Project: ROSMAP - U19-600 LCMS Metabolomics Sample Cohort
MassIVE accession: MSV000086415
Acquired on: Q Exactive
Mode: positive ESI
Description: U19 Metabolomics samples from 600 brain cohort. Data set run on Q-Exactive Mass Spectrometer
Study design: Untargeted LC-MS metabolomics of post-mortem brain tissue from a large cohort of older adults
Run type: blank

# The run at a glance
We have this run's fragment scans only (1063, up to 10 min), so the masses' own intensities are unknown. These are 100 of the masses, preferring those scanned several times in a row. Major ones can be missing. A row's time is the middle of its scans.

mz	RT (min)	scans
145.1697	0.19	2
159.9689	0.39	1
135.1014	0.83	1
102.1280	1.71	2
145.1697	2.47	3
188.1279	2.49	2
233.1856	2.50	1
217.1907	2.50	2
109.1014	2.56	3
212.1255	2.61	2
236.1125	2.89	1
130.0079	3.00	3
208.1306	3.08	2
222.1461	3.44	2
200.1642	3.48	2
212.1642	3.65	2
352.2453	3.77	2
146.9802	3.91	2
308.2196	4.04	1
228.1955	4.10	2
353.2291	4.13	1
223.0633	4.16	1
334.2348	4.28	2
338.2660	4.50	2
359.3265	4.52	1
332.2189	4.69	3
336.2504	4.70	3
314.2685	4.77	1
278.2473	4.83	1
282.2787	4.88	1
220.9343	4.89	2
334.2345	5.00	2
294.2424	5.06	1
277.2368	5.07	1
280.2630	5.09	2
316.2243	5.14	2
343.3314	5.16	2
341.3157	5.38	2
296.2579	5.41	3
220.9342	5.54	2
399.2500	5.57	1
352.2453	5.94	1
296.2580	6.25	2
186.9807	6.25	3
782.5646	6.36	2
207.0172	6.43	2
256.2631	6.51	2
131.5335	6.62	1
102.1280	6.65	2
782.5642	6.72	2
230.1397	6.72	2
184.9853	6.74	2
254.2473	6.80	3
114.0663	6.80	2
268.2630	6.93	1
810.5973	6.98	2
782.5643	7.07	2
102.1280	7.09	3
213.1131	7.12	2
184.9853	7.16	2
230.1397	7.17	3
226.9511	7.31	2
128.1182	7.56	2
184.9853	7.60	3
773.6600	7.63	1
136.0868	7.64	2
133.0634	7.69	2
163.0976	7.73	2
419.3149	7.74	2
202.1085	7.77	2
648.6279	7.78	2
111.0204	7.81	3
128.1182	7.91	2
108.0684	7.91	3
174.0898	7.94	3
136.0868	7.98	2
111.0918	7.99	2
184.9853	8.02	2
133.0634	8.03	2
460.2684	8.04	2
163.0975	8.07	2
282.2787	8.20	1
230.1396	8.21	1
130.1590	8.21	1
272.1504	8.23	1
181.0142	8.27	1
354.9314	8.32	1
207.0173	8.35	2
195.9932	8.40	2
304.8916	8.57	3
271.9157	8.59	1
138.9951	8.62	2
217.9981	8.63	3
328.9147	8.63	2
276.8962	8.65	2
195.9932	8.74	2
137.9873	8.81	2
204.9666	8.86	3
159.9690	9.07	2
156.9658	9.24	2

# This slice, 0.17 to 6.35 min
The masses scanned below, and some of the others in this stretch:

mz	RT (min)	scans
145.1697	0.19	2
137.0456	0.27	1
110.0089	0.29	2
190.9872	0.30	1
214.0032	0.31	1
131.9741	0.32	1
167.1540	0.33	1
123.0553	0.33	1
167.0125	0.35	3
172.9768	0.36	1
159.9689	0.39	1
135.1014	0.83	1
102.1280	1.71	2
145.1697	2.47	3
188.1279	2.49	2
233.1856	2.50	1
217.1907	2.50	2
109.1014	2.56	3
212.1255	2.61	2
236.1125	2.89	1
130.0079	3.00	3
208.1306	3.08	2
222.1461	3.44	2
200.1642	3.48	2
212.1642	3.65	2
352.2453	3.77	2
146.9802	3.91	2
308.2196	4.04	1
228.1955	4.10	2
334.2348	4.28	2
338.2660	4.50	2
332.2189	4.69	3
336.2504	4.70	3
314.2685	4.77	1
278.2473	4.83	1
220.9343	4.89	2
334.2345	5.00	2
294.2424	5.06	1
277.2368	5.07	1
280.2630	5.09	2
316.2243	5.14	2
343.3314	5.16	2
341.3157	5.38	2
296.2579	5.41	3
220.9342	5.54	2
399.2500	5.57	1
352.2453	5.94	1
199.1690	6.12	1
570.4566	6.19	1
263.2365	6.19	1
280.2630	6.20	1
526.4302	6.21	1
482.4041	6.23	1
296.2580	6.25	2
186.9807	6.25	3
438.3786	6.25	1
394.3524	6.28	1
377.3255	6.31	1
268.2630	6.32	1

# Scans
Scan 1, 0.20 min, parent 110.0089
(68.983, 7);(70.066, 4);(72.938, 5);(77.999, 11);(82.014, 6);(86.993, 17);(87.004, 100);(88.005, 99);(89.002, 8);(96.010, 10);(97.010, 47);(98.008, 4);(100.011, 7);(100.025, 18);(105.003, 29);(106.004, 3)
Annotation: Likely magnesium adduct ion: MgC3H4NO2+. A better scan would help confirm this.

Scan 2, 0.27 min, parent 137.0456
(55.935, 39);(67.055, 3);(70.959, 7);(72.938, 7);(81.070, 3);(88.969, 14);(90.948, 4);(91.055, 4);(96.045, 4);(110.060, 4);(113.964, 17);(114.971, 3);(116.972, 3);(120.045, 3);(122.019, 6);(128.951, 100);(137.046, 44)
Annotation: Tentative composition C5H5N4O+. A better scan would help confirm this. Much of the strong signal is not assigned to this ion.

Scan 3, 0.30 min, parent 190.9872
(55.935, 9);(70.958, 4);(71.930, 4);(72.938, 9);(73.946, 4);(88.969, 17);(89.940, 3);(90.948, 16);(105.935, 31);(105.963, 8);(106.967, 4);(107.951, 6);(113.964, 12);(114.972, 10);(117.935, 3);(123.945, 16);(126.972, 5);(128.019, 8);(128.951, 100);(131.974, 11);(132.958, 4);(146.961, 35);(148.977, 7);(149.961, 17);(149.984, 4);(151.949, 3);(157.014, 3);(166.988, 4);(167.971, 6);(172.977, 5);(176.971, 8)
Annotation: Reads as inorganic or metal-containing ion.

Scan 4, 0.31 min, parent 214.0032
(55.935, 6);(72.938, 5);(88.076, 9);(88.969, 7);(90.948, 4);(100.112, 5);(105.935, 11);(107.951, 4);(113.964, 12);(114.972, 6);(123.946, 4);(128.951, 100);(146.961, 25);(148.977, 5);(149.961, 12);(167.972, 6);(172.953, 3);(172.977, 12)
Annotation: Reads as inorganic or metal-containing ion.

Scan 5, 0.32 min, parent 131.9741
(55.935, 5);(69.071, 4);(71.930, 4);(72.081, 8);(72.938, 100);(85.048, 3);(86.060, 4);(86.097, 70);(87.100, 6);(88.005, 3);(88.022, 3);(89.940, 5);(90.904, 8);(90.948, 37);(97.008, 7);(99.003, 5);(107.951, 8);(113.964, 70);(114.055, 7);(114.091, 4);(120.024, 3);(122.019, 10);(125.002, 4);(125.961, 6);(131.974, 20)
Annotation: Likely iron adduct ion: FeC2H6NO2+.

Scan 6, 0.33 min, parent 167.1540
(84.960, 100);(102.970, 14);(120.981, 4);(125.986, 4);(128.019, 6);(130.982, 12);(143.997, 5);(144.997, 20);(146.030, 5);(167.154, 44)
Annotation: Tentative composition C10H19N2+. The call may need more than this one scan. Much of the strong signal is not assigned to this ion.

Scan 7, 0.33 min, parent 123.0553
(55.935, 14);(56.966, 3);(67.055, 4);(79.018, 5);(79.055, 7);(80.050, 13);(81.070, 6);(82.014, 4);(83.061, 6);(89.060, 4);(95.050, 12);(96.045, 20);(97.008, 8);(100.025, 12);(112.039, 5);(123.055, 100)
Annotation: Likely Nicotinamide, NC(=O)c1cccnc1 (C6H6N2O, [M+H]+).

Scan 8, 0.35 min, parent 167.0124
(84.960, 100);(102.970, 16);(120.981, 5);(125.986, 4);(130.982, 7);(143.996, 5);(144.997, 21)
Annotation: Reads as inorganic or metal-containing ion.

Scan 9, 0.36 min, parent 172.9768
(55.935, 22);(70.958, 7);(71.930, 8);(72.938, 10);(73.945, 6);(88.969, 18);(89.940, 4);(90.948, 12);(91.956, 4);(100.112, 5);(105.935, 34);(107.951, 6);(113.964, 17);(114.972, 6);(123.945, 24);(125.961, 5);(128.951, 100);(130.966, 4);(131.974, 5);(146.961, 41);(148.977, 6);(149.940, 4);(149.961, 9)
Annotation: Reads as inorganic or metal-containing ion.

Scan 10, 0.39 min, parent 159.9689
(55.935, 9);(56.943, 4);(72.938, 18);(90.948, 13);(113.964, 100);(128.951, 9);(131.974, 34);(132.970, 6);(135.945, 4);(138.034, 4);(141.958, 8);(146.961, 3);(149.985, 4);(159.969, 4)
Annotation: Reads as inorganic or metal-containing ion.

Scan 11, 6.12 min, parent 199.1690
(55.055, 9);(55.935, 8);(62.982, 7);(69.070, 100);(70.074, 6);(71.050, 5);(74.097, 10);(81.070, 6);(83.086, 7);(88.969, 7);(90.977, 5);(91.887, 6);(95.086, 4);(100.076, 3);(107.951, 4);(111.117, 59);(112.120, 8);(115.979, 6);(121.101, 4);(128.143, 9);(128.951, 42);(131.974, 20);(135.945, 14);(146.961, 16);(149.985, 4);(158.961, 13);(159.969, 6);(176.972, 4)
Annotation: Likely formula C12H22O2 ([M+H]+, ion C12H23O2+).
Peak formulas, by exact mass:
  55.055: C4H7+ (C8H16O2 lost)
  69.070: C5H9+ (C7H14O2 lost)
  71.050: C4H7O+ (C8H16O lost)
  81.070: C6H9+ (C6H14O2 lost)
  83.086: C6H11+ (C6H12O2 lost)
  95.086: C7H11+ (C5H12O2 lost)
  111.117: C8H15+ (C4H8O2 lost)

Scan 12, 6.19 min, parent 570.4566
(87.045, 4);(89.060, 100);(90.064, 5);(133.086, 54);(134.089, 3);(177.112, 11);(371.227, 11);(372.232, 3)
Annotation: Likely formula C29H60O9 ([M+NH4]+, ion C29H64NO9+). Likely class: Organooxygen compounds.
Ranked candidates for C29H60O9 [M+NH4]+:
  CCCCCCCCCCCC(C)OCCOCCOCCOCCOCCOCCOCCOCCO, p=0.26
  CCCCCCCCCCCCCOCCOCCOCCOCCOCCOCCOCCOCCO, p=0.14
  CCCCCCCCCCC(CC)OCCOCCOCCOCCOCCOCCOCCOCCO (in silico), p=0.04
  CCCCCCC(CCCCCC)OCCOCCOCCOCCOCCOCCOCCOCCO (in silico), p=0.03
  something else, p=0.53
Peak formulas, by exact mass:
  87.045: C4H7O2+
  89.060: C4H9O2+
  133.086: C6H13O3+
  177.112: C8H17O4+
  371.227: C16H35O9+ (C13H29N lost)

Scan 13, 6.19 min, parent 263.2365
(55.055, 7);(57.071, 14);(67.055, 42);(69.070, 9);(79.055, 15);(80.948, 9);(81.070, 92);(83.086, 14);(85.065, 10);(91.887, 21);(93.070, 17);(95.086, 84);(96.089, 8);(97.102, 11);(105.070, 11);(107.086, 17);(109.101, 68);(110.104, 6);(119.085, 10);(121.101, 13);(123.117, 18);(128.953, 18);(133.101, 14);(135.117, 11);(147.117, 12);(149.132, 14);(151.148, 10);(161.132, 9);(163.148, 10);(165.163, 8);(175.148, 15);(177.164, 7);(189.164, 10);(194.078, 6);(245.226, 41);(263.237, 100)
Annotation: Ion formula C18H31O+; adduct and structure open. Likely class: Fatty Acyls.
Peak formulas, by exact mass:
  55.055: C4H7+
  57.071: C4H9+
  67.055: C5H7+ (C13H24O lost)
  69.070: C5H9+ (C13H22O lost)
  79.055: C6H7+ (C12H24O lost)
  81.070: C6H9+ (C12H22O lost)
  83.086: C6H11+ (C12H20O lost)
  85.065: C5H9O+ (C13H22 lost)
  93.070: C7H9+ (C11H22O lost)
  95.086: C7H11+ (C11H20O lost)
  97.102: C7H13+ (C11H18O lost)
  105.070: C8H9+ (C10H22O lost)
  107.086: C8H11+ (C10H20O lost)
  109.101: C8H13+ (C10H18O lost)
  119.085: C9H11+ (C9H20O lost)
  121.101: C9H13+ (C9H18O lost)
  123.117: C9H15+ (C9H16O lost)
  133.101: C10H13+ (C8H18O lost)
  135.117: C10H15+ (C8H16O lost)
  147.117: C11H15+ (C7H16O lost)
  149.132: C11H17+ (C7H14O lost)
  151.148: C11H19+ (C7H12O lost)
  161.132: C12H17+ (C6H14O lost)
  163.148: C12H19+ (C6H12O lost)
  165.163: C12H21+ (C6H10O lost)
  175.148: C13H19+ (C5H12O lost)
  177.164: C13H21+ (C5H10O lost)
  189.164: C14H21+ (C4H10O lost)
  245.226: C18H29+ (H2O lost)
  263.237: precursor

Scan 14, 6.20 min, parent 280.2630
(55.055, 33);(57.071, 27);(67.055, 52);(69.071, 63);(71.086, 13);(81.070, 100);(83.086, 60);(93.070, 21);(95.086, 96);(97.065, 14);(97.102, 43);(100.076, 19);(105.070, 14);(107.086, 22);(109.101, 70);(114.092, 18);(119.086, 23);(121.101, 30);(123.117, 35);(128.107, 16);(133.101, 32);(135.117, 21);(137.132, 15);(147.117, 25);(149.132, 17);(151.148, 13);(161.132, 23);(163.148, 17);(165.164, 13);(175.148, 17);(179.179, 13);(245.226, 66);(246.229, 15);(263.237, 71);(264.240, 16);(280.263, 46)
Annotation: Tentatively the lipid FA 18:2 amide (C18H33NO, [M+H]+).
Peak formulas, by exact mass:
  55.055: C4H7+
  57.071: C4H9+
  67.055: C5H7+
  69.071: C5H9+
  71.086: C5H11+
  81.070: C6H9+ (C12H25NO lost)
  83.086: C6H11+ (C12H23NO lost)
  93.070: C7H9+ (C11H25NO lost)
  95.086: C7H11+ (C11H23NO lost)
  97.065: C6H9O+ (C12H25N lost)
  97.102: C7H13+ (C11H21NO lost)
  100.076: C5H10NO+ (C13H24 lost)
  105.070: C8H9+
  107.086: C8H11+ (C10H23NO lost)
  109.101: C8H13+ (C10H21NO lost)
  114.092: C6H12NO+ (C12H22 lost)
  119.086: C9H11+
  121.101: C9H13+ (C9H21NO lost)
  123.117: C9H15+ (C9H19NO lost)
  128.107: C7H14NO+ (C11H20 lost)
  133.101: C10H13+
  135.117: C10H15+ (C8H19NO lost)
  137.132: C10H17+ (C8H17NO lost)
  147.117: C11H15+
  149.132: C11H17+ (C7H17NO lost)
  151.148: C11H19+ (C7H15NO lost)
  163.148: C12H19+ (C6H15NO lost)
  165.164: C12H21+ (C6H13NO lost)
  179.179: C13H23+ (C5H11NO lost)
  245.226: C18H29+ (H2O + NH3 lost)
  263.237: C18H31O+ (NH3 lost)
  280.263: precursor

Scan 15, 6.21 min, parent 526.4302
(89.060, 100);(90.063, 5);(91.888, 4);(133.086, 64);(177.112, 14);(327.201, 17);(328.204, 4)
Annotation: Likely formula C27H56O8 ([M+NH4]+, ion C27H60NO8+). Likely class: Organooxygen compounds.
Ranked candidates for C27H56O8 [M+NH4]+:
  CCCCCCCCCCCCCOCCOCCOCCOCCOCCOCCOCCO, p=0.19
  CCCCCCCCCCCC(C)OCCOCCOCCOCCOCCOCCOCCO (in silico), p=0.10
  something else, p=0.71
Peak formulas, by exact mass:
  327.201: C14H31O8+ (C13H29N lost)

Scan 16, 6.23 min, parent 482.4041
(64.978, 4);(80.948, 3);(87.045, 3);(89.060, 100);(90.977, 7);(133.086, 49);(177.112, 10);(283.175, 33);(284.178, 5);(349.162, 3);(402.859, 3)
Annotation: Likely formula C25H52O7 ([M+NH4]+, ion C25H56NO7+). Likely class: Organooxygen compounds.
Ranked candidates for C25H52O7 [M+NH4]+:
  CCCCCCCCCCCCCOCCOCCOCCOCCOCCOCCO, p=0.28
  CCCCCCCCCCCC(C)OCCOCCOCCOCCOCCOCCO (in silico), p=0.06
  something else, p=0.66
Peak formulas, by exact mass:
  283.175: C12H27O7+ (C13H29N lost)

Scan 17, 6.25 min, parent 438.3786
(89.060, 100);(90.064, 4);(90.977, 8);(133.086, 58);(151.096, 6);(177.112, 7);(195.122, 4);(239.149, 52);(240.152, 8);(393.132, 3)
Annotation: Likely formula C23H48O6 ([M+NH4]+, ion C23H52NO6+). Likely class: Organooxygen compounds.
Ranked candidates for C23H48O6 [M+NH4]+:
  2-[2-[2-[2-(2-tridecoxyethoxy)ethoxy]ethoxy]ethoxy]ethanol, CCCCCCCCCCCCCOCCOCCOCCOCCOCCO, p=0.13
  CCCCCCCCCCCC(C)OCCOCCOCCOCCOCCO (in silico), p=0.08
  CCCCCCCC(CCCCC)OCCOCCOCCOCCOCCO, p=0.03
  something else, p=0.76
Peak formulas, by exact mass:
  151.096: C6H15O4+
  239.149: C10H23O6+ (C13H29N lost)

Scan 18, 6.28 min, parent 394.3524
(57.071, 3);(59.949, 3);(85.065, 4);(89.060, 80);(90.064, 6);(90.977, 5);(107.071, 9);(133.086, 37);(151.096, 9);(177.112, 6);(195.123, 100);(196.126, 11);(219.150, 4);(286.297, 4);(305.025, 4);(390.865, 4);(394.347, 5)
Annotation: Likely formula C21H44O5 ([M+NH4]+, ion C21H48NO5+). Likely class: Organooxygen compounds.
Ranked candidates for C21H44O5 [M+NH4]+:
  2-[2-[2-(2-tridecoxyethoxy)ethoxy]ethoxy]ethanol, CCCCCCCCCCCCCOCCOCCOCCOCCO, p=0.13
  2-[2-[2-(2-tridecan-7-yloxyethoxy)ethoxy]ethoxy]ethanol, CCCCCCC(CCCCCC)OCCOCCOCCOCCO, p=0.06
  CCCCCCCCCCCC(C)OCCOCCOCCOCCO (in silico), p=0.04
  something else, p=0.77
Peak formulas, by exact mass:
  85.065: C5H9O+
  107.071: C4H11O3+
  151.096: C6H15O4+
  195.123: C8H19O5+ (C13H29N lost)

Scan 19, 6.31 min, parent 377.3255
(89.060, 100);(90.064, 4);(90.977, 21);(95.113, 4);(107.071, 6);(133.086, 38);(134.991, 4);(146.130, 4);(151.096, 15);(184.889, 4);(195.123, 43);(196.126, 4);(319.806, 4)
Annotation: Appears at about the same time as scan 18, and together they fit one molecule, C21H44O5, as [M+NH4]+ there and [M+H]+ here. So this ion is probably C21H45O5+.
Ranked candidates for C21H44O5 [M+H]+:
  2-[2-[2-(2-tridecoxyethoxy)ethoxy]ethoxy]ethanol, CCCCCCCCCCCCCOCCOCCOCCOCCO, p=0.46
  2-[2-[2-[2-(11-methyldodecoxy)ethoxy]ethoxy]ethoxy]ethanol, CC(C)CCCCCCCCCCOCCOCCOCCOCCO, p=0.03
  something else, p=0.51
Peak formulas, by exact mass:
  107.071: C4H11O3+
  151.096: C6H15O4+
  195.123: C8H19O5+ (C13H26 lost)

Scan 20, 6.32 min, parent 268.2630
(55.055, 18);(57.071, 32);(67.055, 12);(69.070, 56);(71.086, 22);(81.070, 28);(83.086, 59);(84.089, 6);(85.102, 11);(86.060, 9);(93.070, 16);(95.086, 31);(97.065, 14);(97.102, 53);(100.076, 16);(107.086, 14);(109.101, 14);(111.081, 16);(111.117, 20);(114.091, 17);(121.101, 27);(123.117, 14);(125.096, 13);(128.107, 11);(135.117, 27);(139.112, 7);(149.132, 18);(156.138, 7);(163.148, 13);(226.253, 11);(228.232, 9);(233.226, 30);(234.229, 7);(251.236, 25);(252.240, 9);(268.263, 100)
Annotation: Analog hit: FA 18:1 amide | [M+H]+ | delta -14.0157 | -CH2. Likely C17H33NO, observed as [M+H]+. Reads as one CH2 fewer (demethylated form or lower homolog).
Peak formulas, by exact mass:
  55.055: C4H7+
  57.071: C4H9+
  67.055: C5H7+
  69.070: C5H9+ (C12H25NO lost)
  71.086: C5H11+ (C12H23NO lost)
  81.070: C6H9+ (C11H25NO lost)
  83.086: C6H11+ (C11H23NO lost)
  85.102: C6H13+ (C11H21NO lost)
  86.060: C4H8NO+ (C13H26 lost)
  93.070: C7H9+
  95.086: C7H11+ (C10H23NO lost)
  97.065: C6H9O+ (C11H25N lost)
  97.102: C7H13+ (C10H21NO lost)
  100.076: C5H10NO+ (C12H24 lost)
  107.086: C8H11+
  109.101: C8H13+ (C9H21NO lost)
  111.081: C7H11O+ (C10H23N lost)
  111.117: C8H15+ (C9H19NO lost)
  114.091: C6H12NO+ (C11H22 lost)
  121.101: C9H13+
  123.117: C9H15+ (C8H19NO lost)
  125.096: C8H13O+ (C9H21N lost)
  128.107: C7H14NO+ (C10H20 lost)
  135.117: C10H15+
  139.112: C9H15O+ (C8H19N lost)
  156.138: C9H18NO+ (C8H16 lost)
  226.253: C15H32N+ (C2H2O lost)
  233.226: C17H29+ (H2O + NH3 lost)
  251.236: C17H31O+ (NH3 lost)
  268.263: precursor

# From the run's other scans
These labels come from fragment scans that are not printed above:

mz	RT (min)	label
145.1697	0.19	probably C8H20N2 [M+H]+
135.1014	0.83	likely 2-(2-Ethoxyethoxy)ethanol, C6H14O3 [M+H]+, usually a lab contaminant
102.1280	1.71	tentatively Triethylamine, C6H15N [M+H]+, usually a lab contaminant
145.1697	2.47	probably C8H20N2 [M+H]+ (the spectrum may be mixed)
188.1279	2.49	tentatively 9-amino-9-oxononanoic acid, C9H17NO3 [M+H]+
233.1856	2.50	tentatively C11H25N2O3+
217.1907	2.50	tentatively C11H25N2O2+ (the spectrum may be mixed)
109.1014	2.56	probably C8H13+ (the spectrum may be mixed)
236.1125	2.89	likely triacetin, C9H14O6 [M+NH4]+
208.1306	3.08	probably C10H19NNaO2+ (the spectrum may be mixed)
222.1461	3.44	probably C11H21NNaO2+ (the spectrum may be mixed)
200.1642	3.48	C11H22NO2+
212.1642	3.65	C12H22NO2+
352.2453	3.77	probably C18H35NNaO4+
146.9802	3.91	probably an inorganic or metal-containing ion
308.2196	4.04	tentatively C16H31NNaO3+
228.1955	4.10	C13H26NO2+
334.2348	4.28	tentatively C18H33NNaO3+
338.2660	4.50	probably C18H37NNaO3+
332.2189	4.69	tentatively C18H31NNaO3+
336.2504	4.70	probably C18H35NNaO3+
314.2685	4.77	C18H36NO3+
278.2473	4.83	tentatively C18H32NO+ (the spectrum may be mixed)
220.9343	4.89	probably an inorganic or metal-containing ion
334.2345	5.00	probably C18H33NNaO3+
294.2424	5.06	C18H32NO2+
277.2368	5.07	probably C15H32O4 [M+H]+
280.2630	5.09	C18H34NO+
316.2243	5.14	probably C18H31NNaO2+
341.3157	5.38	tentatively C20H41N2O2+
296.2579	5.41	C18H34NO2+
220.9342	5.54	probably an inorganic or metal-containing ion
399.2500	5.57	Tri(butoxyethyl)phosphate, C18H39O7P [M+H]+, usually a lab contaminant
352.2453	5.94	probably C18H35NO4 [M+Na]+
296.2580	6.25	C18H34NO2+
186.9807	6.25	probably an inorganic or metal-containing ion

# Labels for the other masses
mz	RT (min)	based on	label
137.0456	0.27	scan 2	tentatively C5H5N4O+ (the spectrum may be mixed)
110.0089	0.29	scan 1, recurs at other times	probably a magnesium adduct ion (perhaps background, or a peak's tail)
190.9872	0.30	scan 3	probably an inorganic or metal-containing ion
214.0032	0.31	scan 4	probably an inorganic or metal-containing ion
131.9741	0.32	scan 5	probably an iron adduct ion
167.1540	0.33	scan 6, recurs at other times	tentatively C10H19N2+ (the spectrum may be mixed) (perhaps background, or a peak's tail)
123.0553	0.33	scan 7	likely Nicotinamide, C6H6N2O [M+H]+
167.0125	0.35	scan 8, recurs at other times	probably an inorganic or metal-containing ion (perhaps background, or a peak's tail)
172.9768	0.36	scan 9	probably an inorganic or metal-containing ion
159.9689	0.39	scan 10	probably an inorganic or metal-containing ion
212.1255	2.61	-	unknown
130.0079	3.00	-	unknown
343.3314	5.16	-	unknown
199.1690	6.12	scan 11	probably C12H22O2 [M+H]+
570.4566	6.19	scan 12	probably C29H60O9 [M+NH4]+, in a PEG-type series, so probably a contaminant
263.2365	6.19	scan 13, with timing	probably [M+H-NH3]+ of the molecule that gives 280.2630 (tentatively FA 18:2 amide)
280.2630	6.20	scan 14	tentatively FA 18:2 amide, C18H33NO [M+H]+
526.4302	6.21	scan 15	probably C27H56O8 [M+NH4]+, in a PEG-type series, so probably a contaminant
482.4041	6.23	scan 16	probably C25H52O7 [M+NH4]+, in a PEG-type series, so probably a contaminant
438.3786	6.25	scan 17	probably C23H48O6 [M+NH4]+, in a PEG-type series, so probably a contaminant
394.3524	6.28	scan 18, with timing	probably [M+NH4]+ of the molecule that gives 377.3255 (C21H44O5)
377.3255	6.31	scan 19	probably C21H44O5 [M+H]+
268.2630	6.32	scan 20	probably C17H33NO [M+H]+

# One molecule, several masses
- At 6.20 min, 2 masses probably come from one molecule, tentatively FA 18:2 amide (C18H33NO): 280.2630 [M+H]+ and 263.2365 [M+H-NH3]+.
- At 6.31 min, 2 masses probably come from one molecule, C21H44O5: 377.3255 [M+H]+ and 394.3524 [M+NH4]+.